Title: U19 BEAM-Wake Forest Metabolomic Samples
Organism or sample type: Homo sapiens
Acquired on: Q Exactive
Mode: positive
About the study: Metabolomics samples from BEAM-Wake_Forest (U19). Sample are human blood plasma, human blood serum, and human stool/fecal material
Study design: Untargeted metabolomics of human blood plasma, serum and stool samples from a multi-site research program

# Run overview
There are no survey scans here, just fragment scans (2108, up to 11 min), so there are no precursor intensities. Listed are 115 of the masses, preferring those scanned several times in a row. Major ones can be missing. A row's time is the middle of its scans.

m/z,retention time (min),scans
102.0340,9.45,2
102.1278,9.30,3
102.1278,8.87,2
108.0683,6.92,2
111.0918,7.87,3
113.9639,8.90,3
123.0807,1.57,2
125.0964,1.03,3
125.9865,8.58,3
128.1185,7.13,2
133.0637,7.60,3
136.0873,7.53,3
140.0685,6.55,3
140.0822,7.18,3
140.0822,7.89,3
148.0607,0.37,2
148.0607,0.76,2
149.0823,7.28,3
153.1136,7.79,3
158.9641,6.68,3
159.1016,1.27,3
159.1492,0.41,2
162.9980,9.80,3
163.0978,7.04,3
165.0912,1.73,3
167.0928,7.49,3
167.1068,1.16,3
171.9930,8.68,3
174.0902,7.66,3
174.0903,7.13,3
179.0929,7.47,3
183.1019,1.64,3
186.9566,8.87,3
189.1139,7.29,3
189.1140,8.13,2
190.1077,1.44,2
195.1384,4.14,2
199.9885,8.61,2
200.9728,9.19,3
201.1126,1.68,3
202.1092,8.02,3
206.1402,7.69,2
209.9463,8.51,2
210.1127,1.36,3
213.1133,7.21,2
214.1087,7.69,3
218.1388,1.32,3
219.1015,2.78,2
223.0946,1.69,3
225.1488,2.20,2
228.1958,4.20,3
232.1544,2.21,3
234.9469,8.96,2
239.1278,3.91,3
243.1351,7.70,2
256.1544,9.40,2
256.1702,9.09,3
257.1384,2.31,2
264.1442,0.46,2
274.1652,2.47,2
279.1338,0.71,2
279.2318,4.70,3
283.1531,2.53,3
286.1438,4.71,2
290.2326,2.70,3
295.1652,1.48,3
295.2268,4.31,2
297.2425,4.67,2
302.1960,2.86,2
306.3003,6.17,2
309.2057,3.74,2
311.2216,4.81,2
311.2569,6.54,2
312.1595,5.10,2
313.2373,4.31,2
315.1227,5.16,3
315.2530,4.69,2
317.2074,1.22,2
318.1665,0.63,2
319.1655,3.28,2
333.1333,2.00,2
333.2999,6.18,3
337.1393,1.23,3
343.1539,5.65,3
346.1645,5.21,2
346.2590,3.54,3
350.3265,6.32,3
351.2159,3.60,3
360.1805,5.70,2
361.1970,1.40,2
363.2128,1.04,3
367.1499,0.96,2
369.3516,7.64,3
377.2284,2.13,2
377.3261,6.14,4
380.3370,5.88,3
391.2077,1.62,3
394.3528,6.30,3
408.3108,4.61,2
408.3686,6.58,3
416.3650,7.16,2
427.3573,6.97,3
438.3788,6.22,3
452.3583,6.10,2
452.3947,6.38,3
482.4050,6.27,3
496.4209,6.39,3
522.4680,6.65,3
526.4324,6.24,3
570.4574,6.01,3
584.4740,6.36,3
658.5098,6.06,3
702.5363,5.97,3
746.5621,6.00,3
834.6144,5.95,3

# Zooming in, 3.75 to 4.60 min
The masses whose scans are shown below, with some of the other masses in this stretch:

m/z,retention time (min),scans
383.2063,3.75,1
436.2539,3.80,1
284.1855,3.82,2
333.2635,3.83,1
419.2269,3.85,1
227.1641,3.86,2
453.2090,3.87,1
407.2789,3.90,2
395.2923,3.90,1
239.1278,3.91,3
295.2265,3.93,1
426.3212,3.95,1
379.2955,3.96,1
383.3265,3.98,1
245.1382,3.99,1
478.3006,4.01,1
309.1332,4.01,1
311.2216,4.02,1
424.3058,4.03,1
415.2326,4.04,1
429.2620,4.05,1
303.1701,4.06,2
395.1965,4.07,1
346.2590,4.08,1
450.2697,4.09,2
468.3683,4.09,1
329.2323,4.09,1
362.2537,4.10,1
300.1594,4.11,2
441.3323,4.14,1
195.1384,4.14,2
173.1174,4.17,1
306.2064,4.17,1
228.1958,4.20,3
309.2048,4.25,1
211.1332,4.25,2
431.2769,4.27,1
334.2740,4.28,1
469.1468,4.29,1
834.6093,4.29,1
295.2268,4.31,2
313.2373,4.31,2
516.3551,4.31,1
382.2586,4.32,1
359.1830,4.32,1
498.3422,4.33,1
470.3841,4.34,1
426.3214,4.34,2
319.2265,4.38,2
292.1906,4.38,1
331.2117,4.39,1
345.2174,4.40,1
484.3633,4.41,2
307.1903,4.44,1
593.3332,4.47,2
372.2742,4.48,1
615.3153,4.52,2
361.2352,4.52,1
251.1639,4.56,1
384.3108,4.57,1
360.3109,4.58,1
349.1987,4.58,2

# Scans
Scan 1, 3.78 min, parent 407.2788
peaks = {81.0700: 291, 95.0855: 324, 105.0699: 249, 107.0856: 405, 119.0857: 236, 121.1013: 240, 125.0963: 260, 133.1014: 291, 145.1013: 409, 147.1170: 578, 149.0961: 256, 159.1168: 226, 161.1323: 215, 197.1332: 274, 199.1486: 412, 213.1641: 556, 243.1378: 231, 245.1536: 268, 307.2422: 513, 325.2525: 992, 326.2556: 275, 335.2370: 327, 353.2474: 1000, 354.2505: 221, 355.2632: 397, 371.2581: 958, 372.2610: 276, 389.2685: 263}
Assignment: Fragment formulas: 371.2581 C24H35O3+, 353.2474 C24H33O2+, 325.2525 C23H33O+, 147.1170 C11H15+. Likely formula C24H38O5 ([M+H]+, ion C24H39O5+). Estimated probability 0.98. Class: Steroids and steroid derivatives.

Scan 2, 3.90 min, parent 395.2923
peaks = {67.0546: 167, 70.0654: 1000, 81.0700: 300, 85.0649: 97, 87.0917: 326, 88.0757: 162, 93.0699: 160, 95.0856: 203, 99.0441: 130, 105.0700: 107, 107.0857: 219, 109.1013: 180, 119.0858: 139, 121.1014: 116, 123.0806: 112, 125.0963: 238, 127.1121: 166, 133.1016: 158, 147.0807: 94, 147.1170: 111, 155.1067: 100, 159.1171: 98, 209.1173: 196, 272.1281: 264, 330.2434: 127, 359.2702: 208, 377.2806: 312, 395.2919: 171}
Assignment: Fragments: 377.2806 C22H37N2O3+, 125.0963 C8H13O+, 107.0857 C8H11+, 87.0917 C4H11N2+, 81.0700 C6H9+, 70.0654 C4H8N+. Composition C22H39N2O4+; not identified further. Estimated probability 0.97.

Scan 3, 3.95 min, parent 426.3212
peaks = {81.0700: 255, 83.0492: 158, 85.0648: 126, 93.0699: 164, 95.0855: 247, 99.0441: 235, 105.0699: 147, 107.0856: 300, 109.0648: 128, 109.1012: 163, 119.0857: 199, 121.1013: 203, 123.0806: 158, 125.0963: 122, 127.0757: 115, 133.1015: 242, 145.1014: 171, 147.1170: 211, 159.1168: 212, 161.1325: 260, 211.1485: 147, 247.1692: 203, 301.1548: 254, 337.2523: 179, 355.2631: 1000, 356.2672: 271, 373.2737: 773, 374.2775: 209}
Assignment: Likely formula C24H40O5 ([M+NH4]+, ion C24H44NO5+). Estimated probability 0.98. Class: Steroids and steroid derivatives.
Possible structures for C24H40O5 [M+NH4]+ (probability):
  CC(CCC(=O)O)C1CC(O)C2C3CCC4CC(O)CCC4(C)C3C(O)CC12C: 0.07
  CC(CCC(=O)O)C1CCC2C3C(O)CC4CC(O)CCC4(C)C3C(O)CC12C: 0.07
  avicholic acid, CC(CCC(=O)O)C1C(O)CC2C3C(O)CC4CC(O)CCC4(C)C3CCC21C: 0.06
  6a,12a-Dihydroxylithocholic acid, CC(CCC(=O)O)C1CCC2C3CC(O)C4CC(O)CCC4(C)C3CC(O)C12C: 0.05
  cholic acid, CC(CCC(=O)O)C1CCC2C3C(O)CC4CC(O)CCC4(C)C3CC(O)C12C: 0.05
  other: 0.70

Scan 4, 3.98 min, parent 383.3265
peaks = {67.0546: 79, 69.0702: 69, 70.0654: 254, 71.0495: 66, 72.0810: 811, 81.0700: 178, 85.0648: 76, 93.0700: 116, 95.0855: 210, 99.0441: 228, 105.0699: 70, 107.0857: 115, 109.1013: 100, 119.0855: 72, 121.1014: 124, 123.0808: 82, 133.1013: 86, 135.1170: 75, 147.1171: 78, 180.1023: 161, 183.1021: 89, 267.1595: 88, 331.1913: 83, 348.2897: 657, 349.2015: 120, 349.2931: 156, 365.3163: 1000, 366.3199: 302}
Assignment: Likely formula C22H42N2O3 ([M+H]+, ion C22H43N2O3+). Estimated probability 0.93.

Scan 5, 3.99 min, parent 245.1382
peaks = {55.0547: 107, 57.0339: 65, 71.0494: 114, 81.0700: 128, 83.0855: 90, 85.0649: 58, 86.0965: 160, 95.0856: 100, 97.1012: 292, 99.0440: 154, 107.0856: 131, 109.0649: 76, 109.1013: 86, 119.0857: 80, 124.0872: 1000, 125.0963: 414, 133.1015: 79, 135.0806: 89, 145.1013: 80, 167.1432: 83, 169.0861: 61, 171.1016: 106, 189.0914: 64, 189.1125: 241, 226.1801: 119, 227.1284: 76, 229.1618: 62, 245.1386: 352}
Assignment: By mass alone: 125.0963 C8H13O+, 124.0872 C6H10N3+, 99.0440 C5H7O2+, 97.1012 C7H13+, 86.0965 C5H12N+.

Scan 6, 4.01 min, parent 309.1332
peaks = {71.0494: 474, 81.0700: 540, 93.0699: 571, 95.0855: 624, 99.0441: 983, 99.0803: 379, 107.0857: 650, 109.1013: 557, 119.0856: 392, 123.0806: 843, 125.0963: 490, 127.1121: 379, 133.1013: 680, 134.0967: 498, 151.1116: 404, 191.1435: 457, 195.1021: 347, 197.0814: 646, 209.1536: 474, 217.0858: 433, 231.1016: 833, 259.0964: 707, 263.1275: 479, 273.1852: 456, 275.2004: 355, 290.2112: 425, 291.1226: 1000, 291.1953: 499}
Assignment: Likely formula C16H20O6 ([M+H]+, ion C16H21O6+). Estimated probability 0.88.

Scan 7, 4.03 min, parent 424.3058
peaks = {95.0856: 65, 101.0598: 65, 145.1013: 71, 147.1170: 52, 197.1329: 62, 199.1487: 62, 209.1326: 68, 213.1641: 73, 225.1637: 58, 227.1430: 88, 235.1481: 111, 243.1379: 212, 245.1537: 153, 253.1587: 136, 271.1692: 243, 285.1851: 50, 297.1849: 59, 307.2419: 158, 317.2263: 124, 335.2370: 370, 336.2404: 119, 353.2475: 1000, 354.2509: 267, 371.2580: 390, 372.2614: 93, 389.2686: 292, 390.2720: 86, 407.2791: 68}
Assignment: Peaks explained: 371.2580 C24H35O3+, 353.2475 C24H33O2+, 335.2370 C24H31O+. Tentatively 7-Ketodeoxycholic acid, CC(CCC(=O)O)C1CCC2C3C(=O)CC4CC(O)CCC4(C)C3CC(O)C12C (C24H38O5, [M+NH4]+). Estimated probability 0.66. Class: Steroids and steroid derivatives.
Possible structures for C24H38O5 [M+NH4]+ (probability):
  7-Ketodeoxycholic acid, CC(CCC(=O)O)C1CCC2C3C(=O)CC4CC(O)CCC4(C)C3CC(O)C12C: 0.66
  other: 0.34

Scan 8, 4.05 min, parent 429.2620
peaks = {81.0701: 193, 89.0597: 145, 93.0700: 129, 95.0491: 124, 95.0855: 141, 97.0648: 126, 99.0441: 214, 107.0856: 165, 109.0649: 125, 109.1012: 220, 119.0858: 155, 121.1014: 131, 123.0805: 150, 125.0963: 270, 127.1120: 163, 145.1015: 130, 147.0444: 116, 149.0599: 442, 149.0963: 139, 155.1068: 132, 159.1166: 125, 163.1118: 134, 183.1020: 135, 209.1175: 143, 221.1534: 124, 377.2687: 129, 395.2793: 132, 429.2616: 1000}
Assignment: Elutes with scan 7, and together they fit one molecule, C24H38O5, as [M+NH4]+ there and [M+Na]+ here. The ion is then C24H38NaO5+.

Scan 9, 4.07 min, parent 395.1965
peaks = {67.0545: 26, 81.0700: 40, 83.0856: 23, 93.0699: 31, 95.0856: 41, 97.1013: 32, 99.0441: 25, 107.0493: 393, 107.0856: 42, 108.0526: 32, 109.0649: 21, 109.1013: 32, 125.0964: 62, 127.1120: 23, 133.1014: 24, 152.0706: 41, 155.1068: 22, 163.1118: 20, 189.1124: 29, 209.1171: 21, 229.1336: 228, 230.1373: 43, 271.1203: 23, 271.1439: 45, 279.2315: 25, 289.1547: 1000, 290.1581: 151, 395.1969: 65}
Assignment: Assigned ions: 289.1547 C16H21N2O3+, 271.1439 C16H19N2O2+, 229.1336 C14H17N2O+, 125.0964 C8H13O+, 107.0856 C8H11+, 107.0493 C7H7O+. Likely formula C23H26N2O4 ([M+H]+, ion C23H27N2O4+). Estimated probability 0.94.

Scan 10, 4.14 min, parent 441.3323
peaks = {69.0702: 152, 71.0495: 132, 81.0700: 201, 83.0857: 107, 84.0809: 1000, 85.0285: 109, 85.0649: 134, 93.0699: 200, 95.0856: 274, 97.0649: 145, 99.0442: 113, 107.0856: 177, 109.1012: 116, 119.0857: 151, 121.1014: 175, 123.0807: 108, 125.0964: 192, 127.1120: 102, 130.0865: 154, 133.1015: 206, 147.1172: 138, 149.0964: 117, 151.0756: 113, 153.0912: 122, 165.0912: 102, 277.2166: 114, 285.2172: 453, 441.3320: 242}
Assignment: Best ion formula, uncertain: C24H45N2O5+. Estimated probability 0.53.

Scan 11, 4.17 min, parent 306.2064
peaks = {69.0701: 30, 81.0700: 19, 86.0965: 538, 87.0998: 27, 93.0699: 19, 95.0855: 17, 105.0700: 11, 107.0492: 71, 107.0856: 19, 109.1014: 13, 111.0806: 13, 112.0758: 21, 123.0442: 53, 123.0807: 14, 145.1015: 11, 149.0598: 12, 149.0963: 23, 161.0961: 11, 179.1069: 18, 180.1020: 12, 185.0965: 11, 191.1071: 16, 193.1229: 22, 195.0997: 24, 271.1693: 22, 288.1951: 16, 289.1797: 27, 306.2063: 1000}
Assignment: Composition C18H28NO3+; not identified further. Estimated probability 1.00.

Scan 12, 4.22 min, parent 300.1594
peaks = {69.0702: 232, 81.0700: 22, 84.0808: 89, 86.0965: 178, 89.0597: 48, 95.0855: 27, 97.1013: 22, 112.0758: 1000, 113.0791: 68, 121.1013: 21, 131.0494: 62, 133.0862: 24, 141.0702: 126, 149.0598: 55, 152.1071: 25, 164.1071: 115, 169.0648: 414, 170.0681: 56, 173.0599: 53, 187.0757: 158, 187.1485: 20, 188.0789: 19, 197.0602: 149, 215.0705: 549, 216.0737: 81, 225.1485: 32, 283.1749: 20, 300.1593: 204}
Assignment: Fragment formulas: 215.0705 C13H11O3+, 169.0648 C12H9O+, 112.0758 C6H10NO+. Likely formula C18H21NO3 ([M+H]+, ion C18H22NO3+). Estimated probability 0.98.
Possible structures for C18H21NO3 [M+H]+ (probability):
  O=C(C=CC=CC=Cc1ccc(O)c(O)c1)N1CCCCC1: 0.45
  O=C(CC=CC=Cc1ccc2c(c1)OCO2)N1CCCCC1: 0.09
  other: 0.46

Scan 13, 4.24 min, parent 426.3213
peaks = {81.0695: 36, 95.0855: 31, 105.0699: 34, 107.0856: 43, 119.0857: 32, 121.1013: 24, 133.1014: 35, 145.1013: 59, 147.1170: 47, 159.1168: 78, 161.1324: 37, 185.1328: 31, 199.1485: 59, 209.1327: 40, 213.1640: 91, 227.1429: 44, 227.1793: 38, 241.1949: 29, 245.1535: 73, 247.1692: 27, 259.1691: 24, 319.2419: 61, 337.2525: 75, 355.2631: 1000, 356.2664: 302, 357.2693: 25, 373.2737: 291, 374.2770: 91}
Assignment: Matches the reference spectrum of cholic acid. Formula C24H40O5, ion [M+NH4]+, structure CC(CCC(=O)O)C1CCC2C3C(O)CC4CC(O)CCC4(C)C3CC(O)C12C.

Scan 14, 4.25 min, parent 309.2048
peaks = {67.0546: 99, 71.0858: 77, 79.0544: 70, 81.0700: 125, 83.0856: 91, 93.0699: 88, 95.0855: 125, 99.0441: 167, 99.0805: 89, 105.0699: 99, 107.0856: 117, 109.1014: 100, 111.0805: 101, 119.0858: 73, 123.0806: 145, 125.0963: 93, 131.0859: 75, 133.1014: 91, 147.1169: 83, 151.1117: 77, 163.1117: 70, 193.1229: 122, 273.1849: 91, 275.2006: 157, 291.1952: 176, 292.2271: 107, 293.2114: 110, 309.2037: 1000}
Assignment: Assigned product ions: 291.1952 C18H27O3+, 193.1229 C12H17O2+, 123.0806 C8H11O+, 107.0856 C8H11+, 95.0855 C7H11+, 81.0700 C6H9+. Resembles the [M+H-H2O]+ spectrum of FA 18:2;O3 (m/z 311.2217); the precursor differs by -H2. Ion formula C18H29O4+. The link is tentative.

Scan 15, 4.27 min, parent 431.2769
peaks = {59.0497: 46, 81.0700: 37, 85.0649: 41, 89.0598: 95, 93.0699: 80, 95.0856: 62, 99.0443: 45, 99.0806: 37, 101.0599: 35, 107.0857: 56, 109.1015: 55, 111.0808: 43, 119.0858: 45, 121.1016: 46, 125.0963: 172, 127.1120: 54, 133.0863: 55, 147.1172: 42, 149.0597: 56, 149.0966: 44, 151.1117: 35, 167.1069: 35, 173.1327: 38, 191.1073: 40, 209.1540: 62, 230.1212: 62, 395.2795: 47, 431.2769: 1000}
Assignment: Elutes with scan 13, and together they fit one molecule, C24H40O5, as [M+NH4]+ there and [M+Na]+ here. That would make the ion C24H40NaO5+.

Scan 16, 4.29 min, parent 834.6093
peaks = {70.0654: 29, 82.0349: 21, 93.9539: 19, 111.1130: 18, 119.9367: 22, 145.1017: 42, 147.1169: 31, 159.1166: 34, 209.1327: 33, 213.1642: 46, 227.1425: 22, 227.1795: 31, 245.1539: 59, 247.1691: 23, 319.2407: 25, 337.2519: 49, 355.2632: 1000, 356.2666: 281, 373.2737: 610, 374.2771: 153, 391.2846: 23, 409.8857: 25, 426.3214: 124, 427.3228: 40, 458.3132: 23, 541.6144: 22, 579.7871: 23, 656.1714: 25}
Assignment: Appears at about the same time as scan 13, and the two masses fit one molecule, C24H40O5, as [M+NH4]+ there and [2M+NH4]+ here. That would make the ion C48H84NO10+.

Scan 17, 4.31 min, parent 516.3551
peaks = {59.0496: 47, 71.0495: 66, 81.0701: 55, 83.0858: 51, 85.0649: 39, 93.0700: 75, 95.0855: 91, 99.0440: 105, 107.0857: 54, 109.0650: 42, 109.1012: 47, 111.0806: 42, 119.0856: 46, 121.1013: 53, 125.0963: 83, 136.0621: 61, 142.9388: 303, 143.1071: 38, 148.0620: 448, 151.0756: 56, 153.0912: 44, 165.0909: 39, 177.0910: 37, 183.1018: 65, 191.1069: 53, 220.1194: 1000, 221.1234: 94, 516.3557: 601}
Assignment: By mass alone: 148.0620 C6H6N5+, 125.0963 C8H13O+, 99.0440 C5H7O2+, 95.0855 C7H11+, 93.0700 C7H9+.

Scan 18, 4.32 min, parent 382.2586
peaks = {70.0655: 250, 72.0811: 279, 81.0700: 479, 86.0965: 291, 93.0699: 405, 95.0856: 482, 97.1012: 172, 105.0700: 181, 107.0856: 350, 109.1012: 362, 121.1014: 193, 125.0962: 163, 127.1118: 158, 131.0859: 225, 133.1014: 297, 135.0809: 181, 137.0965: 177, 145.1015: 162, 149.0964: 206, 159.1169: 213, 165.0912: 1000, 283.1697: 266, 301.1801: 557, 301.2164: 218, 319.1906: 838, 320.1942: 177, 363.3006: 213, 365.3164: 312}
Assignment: Assigned ions: 319.1906 C19H27O4+, 301.1801 C19H25O3+, 165.0912 C10H13O2+, 95.0856 C7H11+, 93.0699 C7H9+, 81.0700 C6H9+. Best ion formula, uncertain: C21H36NO5+. Estimated probability 0.79.

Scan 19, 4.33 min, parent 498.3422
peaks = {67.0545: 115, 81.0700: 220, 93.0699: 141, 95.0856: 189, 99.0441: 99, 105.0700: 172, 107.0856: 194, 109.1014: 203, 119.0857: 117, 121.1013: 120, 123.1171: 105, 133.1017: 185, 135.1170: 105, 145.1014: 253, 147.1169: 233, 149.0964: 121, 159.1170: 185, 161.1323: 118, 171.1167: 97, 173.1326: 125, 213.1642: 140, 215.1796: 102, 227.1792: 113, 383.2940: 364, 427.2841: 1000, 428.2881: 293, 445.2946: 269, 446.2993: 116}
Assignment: Peaks explained: 445.2946 C27H41O5+, 427.2841 C27H39O4+, 383.2940 C26H39O2+, 145.1014 C11H13+. Likely formula C27H44O7 ([M+NH4]+, ion C27H48NO7+). Estimated probability 0.96. Class: Steroids and steroid derivatives.
Possible structures for C27H44O7 [M+NH4]+ (probability):
  CC(CCCC(C(=O)O)C(=O)O)C1CCC2C3C(O)CC4CC(O)CCC4(C)C3CC(O)C12C (in silico): 0.13
  other: 0.87

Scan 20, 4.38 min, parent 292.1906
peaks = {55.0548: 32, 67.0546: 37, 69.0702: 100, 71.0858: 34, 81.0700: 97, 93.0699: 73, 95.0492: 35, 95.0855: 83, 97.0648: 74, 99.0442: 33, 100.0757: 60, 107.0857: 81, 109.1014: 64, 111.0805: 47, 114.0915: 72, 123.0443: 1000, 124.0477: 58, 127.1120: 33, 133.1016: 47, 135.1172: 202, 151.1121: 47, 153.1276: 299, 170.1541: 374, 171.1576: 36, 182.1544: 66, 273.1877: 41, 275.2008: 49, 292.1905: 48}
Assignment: Tentatively N-[(3,4-dihydroxyphenyl)methyl]-8-methylnon-6-enamide, CC(C)C=CCCCCC(=O)NCc1ccc(O)c(O)c1 (C17H25NO3, [M+H]+). Estimated probability 0.59.
Possible structures for C17H25NO3 [M+H]+ (probability):
  N-[(3,4-dihydroxyphenyl)methyl]-8-methylnon-6-enamide, CC(C)C=CCCCCC(=O)NCc1ccc(O)c(O)c1: 0.59
  other: 0.41

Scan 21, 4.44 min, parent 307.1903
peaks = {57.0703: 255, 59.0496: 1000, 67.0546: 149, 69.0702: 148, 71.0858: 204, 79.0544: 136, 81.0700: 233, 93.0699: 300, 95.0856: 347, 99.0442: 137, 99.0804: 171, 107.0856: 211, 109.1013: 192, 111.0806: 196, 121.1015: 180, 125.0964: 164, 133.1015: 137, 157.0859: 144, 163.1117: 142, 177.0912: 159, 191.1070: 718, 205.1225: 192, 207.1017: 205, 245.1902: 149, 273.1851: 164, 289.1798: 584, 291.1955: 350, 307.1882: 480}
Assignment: Composition C18H27O4+; not identified further. Estimated probability 0.99.

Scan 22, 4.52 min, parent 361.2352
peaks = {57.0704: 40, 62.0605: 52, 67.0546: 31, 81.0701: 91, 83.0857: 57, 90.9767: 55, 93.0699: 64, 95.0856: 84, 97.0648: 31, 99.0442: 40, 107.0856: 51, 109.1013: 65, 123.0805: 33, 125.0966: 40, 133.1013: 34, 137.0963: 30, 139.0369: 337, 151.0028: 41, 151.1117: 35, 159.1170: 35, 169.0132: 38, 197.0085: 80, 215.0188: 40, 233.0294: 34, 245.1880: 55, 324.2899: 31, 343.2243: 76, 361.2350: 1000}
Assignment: Fragment formulas: 139.0369 C5H8NaO3+, 95.0856 C7H11+, 81.0701 C6H9+. Likely formula C20H34O4 ([M+Na]+, ion C20H34NaO4+). Estimated probability 0.92.

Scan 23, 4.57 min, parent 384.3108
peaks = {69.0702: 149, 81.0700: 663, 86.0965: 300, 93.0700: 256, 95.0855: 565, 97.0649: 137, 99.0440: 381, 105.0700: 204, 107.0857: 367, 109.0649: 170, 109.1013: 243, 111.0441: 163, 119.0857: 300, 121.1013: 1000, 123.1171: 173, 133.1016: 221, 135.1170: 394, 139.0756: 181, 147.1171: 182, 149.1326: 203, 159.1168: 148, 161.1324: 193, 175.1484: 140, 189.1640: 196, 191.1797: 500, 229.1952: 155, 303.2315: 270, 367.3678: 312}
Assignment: Best ion formula, uncertain: C22H42NO4+. Estimated probability 0.90.

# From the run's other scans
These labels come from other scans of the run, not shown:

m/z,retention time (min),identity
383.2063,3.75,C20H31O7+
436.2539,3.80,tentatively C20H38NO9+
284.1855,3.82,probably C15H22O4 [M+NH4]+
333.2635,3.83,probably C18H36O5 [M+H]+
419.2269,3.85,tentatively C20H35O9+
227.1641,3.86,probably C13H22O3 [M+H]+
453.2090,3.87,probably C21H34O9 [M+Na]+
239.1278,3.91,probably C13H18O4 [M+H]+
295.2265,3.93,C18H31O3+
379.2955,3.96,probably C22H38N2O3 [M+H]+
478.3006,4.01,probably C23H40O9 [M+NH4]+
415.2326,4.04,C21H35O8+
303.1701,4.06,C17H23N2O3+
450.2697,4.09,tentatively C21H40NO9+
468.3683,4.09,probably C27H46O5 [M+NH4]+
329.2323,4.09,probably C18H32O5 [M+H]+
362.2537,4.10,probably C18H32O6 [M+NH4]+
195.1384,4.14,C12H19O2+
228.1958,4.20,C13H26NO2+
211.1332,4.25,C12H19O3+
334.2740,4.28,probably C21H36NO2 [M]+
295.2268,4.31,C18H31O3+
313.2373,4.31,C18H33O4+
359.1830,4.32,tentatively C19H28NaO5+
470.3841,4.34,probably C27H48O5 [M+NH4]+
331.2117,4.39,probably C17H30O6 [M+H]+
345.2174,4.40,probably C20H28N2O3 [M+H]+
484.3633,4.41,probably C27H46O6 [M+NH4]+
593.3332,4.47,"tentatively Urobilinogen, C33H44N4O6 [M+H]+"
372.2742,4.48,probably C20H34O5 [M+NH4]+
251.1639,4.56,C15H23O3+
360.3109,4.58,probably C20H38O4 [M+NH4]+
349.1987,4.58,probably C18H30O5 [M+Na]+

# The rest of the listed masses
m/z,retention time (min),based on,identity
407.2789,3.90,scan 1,probably C24H38O5 [M+H]+
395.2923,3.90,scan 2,C22H39N2O4+
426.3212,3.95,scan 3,probably C24H40O5 [M+NH4]+
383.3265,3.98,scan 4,probably C22H42N2O3 [M+H]+
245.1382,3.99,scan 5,unknown
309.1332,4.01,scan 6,probably C16H20O6 [M+H]+
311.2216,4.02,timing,probably [M+H-H2O]+ of the molecule that gives 329.2323 (C18H32O5)
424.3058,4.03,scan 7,"tentatively 7-Ketodeoxycholic acid, C24H38O5 [M+NH4]+"
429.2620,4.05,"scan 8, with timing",probably [M+Na]+ of the molecule that gives 424.3058 (tentatively 7-Ketodeoxycholic acid)
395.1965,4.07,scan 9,probably C23H26N2O4 [M+H]+
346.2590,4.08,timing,probably [M+NH4]+ of the molecule that gives 329.2323 (C18H32O5)
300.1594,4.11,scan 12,probably C18H21NO3 [M+H]+
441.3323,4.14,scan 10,tentatively C24H45N2O5+
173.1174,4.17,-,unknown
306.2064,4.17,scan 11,C18H28NO3+
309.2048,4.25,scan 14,C18H29O4+
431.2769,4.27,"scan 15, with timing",probably [M+Na]+ of the molecule that gives 426.3214 (putatively cholic acid)
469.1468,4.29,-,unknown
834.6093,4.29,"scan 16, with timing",probably [2M+NH4]+ of the molecule that gives 426.3214 (putatively cholic acid)
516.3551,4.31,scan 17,unknown
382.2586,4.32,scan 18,tentatively C21H36NO5+
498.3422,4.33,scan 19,probably C27H44O7 [M+NH4]+
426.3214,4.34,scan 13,"putatively cholic acid, C24H40O5 [M+NH4]+"
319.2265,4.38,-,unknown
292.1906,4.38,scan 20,"tentatively N-[(3,4-dihydroxyphenyl)methyl]-8-methylnon-6-enamide, C17H25NO3 [M+H]+"
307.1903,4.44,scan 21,C18H27O4+
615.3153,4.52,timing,probably [M+Na]+ of the molecule that gives 593.3332 (tentatively Urobilinogen)
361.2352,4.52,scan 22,probably C20H34O4 [M+Na]+
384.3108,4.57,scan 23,tentatively C22H42NO4+

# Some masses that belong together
- At 4.03 min, 2 masses probably come from one molecule, tentatively 7-Ketodeoxycholic acid (C24H38O5): 424.3058 [M+NH4]+ and 429.2620 [M+Na]+.
- At 4.09 min, 3 masses probably come from one molecule, C18H32O5: 329.2323 [M+H]+, 346.2590 [M+NH4]+ and 311.2216 [M+H-H2O]+.
- At 4.34 min, 3 masses probably come from one molecule, putatively cholic acid (C24H40O5): 426.3214 [M+NH4]+, 431.2769 [M+Na]+ and 834.6093 [2M+NH4]+.
- At 4.47 min, 2 masses probably come from one molecule, tentatively Urobilinogen (C33H44N4O6): 593.3332 [M+H]+ and 615.3153 [M+Na]+.